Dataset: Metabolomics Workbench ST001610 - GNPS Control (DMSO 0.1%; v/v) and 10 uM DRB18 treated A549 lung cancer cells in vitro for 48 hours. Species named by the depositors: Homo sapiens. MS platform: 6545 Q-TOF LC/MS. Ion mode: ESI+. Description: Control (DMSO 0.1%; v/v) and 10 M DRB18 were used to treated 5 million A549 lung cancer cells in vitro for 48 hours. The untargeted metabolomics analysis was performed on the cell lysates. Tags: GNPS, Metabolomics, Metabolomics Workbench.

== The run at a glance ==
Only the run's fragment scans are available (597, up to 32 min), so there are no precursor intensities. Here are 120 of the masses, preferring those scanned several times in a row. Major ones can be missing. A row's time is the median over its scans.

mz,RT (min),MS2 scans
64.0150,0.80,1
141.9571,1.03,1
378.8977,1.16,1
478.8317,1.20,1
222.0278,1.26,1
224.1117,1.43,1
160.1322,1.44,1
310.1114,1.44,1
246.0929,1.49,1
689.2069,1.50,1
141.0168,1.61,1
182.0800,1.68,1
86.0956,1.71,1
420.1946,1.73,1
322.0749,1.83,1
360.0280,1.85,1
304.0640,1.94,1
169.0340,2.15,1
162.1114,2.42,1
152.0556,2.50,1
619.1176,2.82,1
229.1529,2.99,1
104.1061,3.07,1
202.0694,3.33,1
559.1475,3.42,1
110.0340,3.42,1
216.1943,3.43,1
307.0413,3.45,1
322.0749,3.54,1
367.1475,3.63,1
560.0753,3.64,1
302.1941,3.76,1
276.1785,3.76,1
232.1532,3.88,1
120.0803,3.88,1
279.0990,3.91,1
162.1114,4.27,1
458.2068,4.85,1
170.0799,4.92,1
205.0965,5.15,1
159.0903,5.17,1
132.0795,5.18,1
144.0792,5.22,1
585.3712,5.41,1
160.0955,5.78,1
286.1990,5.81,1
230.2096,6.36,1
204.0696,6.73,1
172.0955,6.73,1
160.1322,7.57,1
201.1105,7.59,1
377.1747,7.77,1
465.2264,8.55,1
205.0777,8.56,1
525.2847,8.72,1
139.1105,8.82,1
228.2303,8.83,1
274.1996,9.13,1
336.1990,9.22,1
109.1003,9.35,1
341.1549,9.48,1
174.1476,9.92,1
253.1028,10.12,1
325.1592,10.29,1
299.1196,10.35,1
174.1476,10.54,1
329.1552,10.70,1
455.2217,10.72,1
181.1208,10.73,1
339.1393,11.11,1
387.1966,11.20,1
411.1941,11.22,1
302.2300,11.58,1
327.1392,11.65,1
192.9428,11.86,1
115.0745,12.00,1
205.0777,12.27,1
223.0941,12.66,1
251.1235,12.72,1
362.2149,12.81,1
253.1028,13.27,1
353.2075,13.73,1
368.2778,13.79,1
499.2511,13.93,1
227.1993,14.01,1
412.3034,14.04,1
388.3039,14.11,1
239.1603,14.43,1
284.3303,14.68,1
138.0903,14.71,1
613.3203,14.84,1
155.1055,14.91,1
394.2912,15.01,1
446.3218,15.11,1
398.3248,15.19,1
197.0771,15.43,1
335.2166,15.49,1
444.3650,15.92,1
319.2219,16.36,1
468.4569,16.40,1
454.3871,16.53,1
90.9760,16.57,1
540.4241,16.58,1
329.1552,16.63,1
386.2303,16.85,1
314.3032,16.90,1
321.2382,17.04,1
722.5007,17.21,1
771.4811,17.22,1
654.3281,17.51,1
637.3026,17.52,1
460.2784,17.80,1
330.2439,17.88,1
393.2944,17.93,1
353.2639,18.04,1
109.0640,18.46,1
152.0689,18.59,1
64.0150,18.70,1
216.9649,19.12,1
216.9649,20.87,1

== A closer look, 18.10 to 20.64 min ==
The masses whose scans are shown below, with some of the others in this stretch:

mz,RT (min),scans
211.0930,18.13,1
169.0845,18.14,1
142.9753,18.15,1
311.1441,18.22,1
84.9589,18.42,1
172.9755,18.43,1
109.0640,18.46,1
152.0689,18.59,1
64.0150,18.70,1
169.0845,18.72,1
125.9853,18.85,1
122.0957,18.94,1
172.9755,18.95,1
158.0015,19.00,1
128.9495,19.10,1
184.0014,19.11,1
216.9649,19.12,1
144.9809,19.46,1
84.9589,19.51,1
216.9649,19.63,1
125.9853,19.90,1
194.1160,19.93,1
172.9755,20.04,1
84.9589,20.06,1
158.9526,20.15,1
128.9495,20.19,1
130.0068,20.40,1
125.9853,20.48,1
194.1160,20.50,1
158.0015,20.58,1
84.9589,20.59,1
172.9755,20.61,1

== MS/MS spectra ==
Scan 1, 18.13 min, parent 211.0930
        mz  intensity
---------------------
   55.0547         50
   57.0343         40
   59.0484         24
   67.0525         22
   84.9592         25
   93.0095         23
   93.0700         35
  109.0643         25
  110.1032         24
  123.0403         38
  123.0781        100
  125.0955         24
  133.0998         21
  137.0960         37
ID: Tentative composition C9H16NaO4+. Confidence 0.68.
Fragment ions: 55.0547: C4H7+ (C5H9NaO4 lost); 57.0343: C3H5O+ (C6H11NaO3 lost); 59.0484: C3H7O+ (C6H9NaO3 lost); 93.0700: C7H9+; 109.0643: C7H9O+; 123.0403: C5H8NaO2+ (C4H8O2 lost); 123.0781: C6H12NaO+ (C3H4O3 lost); 125.0955: C8H13O+ (CH3NaO3 lost); 137.0960: C9H13O+

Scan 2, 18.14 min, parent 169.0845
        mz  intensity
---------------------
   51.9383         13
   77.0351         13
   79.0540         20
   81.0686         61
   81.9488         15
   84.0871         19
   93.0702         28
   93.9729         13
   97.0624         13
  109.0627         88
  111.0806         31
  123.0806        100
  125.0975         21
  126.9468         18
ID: Ion C9H13O3+, likely [M+H]+ of C9H12O3; structure open. Some main peaks are unassigned, so the spectrum may be mixed.

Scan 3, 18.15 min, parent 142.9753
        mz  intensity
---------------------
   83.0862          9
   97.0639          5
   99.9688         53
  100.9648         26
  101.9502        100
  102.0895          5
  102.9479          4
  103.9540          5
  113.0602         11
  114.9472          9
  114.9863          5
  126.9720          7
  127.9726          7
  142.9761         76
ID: Neutral losses: C2H2O to 100.9648, HNCO to 99.9688.

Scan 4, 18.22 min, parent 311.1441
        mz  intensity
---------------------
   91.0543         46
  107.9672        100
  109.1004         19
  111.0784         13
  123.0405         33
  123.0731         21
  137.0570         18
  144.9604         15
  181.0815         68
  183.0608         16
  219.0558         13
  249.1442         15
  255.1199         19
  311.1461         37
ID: Low-mass fragments fit 109.1004 C8H13+, 91.0543 C7H7+.

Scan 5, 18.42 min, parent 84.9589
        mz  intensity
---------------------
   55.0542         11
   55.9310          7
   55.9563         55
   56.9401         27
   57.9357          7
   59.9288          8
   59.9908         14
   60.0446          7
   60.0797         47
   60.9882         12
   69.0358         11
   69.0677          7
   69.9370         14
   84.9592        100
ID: No annotation.

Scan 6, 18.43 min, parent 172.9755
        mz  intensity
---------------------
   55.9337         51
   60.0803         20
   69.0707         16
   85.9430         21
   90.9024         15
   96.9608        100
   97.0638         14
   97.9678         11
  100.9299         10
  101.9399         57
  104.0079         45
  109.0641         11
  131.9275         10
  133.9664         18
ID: Unassigned.

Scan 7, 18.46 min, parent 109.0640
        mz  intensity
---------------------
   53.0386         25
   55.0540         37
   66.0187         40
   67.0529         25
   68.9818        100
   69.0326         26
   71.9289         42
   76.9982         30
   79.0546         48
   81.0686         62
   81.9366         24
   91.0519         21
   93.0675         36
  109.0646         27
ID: Neutral losses: CO to 81.0686, CH2O to 79.0546, C2H2O to 67.0529. Low-mass fragments fit 79.0546 C6H7+, 55.0540 C4H7+, 53.0386 C4H5+.

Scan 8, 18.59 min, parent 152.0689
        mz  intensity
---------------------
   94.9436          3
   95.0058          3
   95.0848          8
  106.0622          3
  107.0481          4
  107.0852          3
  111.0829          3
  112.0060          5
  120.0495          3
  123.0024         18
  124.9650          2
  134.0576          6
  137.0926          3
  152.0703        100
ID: Neutral losses: H2O to 134.0576, CH3NO to 107.0481.

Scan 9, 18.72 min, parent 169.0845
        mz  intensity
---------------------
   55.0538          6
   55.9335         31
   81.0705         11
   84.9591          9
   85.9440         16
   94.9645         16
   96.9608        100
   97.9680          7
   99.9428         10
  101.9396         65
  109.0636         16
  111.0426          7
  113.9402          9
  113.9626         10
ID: Tentative composition C9H13O3+. Some main peaks are unassigned, so the spectrum may be mixed.

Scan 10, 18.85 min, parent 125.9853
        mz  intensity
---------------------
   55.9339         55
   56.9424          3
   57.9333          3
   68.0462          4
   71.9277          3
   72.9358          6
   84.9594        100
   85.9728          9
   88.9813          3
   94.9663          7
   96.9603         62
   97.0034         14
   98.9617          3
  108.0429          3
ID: Likely inorganic or metal-containing ion. Confidence 0.80.

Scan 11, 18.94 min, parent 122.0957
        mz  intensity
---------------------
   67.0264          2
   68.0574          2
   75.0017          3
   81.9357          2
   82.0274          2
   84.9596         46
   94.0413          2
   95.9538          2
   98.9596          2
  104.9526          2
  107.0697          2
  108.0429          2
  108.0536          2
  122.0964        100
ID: Tentative composition C8H12N+.

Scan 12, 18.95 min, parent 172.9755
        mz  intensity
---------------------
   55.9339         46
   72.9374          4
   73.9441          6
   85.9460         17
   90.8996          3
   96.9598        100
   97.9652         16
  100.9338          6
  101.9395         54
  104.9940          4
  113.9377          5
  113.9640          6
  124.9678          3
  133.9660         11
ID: Likely inorganic or metal-containing ion. Confidence 0.80.

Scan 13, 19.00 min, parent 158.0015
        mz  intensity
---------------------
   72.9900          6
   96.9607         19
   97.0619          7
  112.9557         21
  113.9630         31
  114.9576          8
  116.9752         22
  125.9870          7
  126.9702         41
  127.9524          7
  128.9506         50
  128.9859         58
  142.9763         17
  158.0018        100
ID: Likely inorganic or metal-containing ion. Confidence 0.80.

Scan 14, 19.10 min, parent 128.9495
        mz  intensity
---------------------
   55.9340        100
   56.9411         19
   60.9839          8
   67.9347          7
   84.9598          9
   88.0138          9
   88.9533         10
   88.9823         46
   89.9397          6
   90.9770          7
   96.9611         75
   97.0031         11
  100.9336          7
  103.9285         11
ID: Likely inorganic or metal-containing ion. Confidence 0.80.

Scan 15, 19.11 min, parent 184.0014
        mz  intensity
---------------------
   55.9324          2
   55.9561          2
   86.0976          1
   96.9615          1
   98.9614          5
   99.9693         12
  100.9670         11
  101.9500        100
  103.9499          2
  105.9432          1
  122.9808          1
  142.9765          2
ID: Likely inorganic or metal-containing ion. Confidence 0.80.

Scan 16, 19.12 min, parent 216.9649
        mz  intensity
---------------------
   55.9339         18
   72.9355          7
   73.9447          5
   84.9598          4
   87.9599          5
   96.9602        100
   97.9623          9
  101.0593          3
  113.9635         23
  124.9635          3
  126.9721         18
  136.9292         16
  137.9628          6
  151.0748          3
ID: Likely inorganic or metal-containing ion. Confidence 0.80.

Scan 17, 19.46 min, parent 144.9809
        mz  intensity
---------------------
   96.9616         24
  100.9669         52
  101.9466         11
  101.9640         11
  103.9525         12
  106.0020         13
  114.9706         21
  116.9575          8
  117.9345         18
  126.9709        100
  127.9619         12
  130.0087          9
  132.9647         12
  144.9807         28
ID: Tentatively Ethephon, O=P(O)(O)CCCl (C2H6ClO3P, [M+H]+).

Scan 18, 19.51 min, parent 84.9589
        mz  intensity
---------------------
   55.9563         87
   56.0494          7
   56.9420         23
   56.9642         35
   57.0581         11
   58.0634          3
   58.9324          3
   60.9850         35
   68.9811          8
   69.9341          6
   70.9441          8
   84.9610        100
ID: Likely inorganic or metal-containing ion. Confidence 0.80.

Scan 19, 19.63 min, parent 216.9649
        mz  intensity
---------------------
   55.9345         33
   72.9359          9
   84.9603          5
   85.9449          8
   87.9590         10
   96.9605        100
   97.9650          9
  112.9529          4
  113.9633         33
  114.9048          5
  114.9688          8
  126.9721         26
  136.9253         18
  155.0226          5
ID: Likely inorganic or metal-containing ion. Confidence 0.80.

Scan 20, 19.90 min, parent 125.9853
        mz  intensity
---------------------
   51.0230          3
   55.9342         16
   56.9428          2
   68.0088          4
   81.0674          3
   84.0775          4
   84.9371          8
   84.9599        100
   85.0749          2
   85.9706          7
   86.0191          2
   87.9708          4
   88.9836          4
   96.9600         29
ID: Likely inorganic or metal-containing ion. Confidence 0.80.

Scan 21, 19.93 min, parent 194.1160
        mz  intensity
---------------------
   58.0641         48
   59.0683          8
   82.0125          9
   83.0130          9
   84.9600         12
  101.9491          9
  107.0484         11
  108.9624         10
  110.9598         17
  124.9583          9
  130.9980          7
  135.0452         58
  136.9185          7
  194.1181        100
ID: Ion C11H16NO2+, likely [M+H]+ of C11H15NO2; structure open.

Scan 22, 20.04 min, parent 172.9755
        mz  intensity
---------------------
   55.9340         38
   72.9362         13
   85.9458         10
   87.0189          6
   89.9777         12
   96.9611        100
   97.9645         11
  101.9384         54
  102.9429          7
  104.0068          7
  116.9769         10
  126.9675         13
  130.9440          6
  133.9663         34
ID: Likely inorganic or metal-containing ion. Confidence 0.80.

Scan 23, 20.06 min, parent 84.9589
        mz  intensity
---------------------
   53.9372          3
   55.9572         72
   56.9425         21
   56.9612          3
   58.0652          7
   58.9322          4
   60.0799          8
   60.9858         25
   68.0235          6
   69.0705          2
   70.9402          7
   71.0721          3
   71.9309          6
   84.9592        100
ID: Likely inorganic or metal-containing ion. Confidence 0.80.

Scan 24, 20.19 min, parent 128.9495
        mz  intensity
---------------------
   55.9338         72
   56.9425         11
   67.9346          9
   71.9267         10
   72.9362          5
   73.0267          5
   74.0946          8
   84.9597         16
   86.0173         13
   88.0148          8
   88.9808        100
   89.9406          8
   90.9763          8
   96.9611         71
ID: Likely inorganic or metal-containing ion. Confidence 0.80.

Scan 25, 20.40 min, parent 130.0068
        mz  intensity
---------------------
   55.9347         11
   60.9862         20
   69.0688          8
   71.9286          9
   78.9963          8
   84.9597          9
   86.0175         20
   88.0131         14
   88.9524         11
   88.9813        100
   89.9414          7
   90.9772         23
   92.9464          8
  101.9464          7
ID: Neutral losses: CO2 to 86.0175.

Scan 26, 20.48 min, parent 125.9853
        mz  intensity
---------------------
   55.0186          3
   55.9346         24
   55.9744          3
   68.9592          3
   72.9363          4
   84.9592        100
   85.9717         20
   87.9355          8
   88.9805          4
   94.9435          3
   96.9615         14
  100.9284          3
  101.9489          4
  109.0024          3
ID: Likely inorganic or metal-containing ion. Confidence 0.80.

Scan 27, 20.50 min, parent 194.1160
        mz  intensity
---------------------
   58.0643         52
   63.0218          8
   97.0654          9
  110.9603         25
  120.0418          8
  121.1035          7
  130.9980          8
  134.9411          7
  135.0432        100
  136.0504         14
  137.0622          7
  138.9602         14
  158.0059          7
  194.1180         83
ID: Ion C11H16NO2+, likely [M+H]+ of C11H15NO2; structure open. Confidence 0.79.
Fragment ions: 58.0643: C3H8N+ (C8H8O2 lost); 63.0218: C5H3+ (C6H13NO2 lost); 97.0654: C6H9O+ (C5H7NO lost); 135.0432: C8H7O2+ (C3H9N lost); 136.0504: C8H8O2+•; 194.1180: C11H16NO2+ precursor

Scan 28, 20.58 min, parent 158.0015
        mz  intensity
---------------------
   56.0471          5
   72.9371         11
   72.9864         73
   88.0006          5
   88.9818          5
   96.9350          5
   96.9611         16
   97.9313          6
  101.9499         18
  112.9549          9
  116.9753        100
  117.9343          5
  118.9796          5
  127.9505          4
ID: Likely inorganic or metal-containing ion. Confidence 0.80.

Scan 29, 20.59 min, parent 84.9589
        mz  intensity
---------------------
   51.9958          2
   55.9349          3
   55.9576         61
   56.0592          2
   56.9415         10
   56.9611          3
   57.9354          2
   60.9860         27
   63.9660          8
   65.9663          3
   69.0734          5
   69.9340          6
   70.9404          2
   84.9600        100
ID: Likely inorganic or metal-containing ion. Confidence 0.80.

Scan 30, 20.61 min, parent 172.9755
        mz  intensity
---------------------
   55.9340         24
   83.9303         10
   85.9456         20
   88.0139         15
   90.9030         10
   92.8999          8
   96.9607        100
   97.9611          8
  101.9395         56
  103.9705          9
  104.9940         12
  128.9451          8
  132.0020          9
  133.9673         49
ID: Likely inorganic or metal-containing ion. Confidence 0.80.

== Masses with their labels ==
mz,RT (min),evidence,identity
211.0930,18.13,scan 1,tentatively C9H16NaO4+
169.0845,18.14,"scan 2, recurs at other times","probably C9H12O3 [M+H]+ (the spectrum may be mixed) (perhaps background, or a peak's tail)"
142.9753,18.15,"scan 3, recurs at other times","not assigned (perhaps background, or a peak's tail)"
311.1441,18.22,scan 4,not assigned
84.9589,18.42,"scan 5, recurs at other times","not assigned (perhaps background, or a peak's tail)"
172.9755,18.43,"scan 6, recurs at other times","not assigned (perhaps background, or a peak's tail)"
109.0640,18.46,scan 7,not assigned
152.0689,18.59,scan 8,not assigned
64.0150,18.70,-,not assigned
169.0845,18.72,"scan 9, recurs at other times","tentatively C9H13O3+ (the spectrum may be mixed) (perhaps background, or a peak's tail)"
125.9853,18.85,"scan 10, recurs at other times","probably an inorganic or metal-containing ion (perhaps background, or a peak's tail)"
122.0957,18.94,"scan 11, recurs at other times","tentatively C8H12N+ (perhaps background, or a peak's tail)"
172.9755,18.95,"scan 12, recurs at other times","probably an inorganic or metal-containing ion (perhaps background, or a peak's tail)"
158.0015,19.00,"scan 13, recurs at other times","probably an inorganic or metal-containing ion (perhaps background, or a peak's tail)"
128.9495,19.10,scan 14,probably an inorganic or metal-containing ion
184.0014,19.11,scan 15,probably an inorganic or metal-containing ion
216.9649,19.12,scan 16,probably an inorganic or metal-containing ion
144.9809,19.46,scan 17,"tentatively Ethephon, C2H6ClO3P [M+H]+"
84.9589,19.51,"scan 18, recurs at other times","probably an inorganic or metal-containing ion (perhaps background, or a peak's tail)"
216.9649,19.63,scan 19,probably an inorganic or metal-containing ion
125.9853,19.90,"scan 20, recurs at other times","probably an inorganic or metal-containing ion (perhaps background, or a peak's tail)"
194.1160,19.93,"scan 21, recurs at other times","probably C11H15NO2 [M+H]+ (perhaps background, or a peak's tail)"
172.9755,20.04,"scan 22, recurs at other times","probably an inorganic or metal-containing ion (perhaps background, or a peak's tail)"
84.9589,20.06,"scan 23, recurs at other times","probably an inorganic or metal-containing ion (perhaps background, or a peak's tail)"
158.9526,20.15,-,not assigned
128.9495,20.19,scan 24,probably an inorganic or metal-containing ion
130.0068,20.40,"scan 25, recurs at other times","not assigned (perhaps background, or a peak's tail)"
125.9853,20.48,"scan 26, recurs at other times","probably an inorganic or metal-containing ion (perhaps background, or a peak's tail)"
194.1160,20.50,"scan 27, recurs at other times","probably C11H15NO2 [M+H]+ (perhaps background, or a peak's tail)"
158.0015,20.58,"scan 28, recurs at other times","probably an inorganic or metal-containing ion (perhaps background, or a peak's tail)"
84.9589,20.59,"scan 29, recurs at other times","probably an inorganic or metal-containing ion (perhaps background, or a peak's tail)"
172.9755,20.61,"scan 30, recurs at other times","probably an inorganic or metal-containing ion (perhaps background, or a peak's tail)"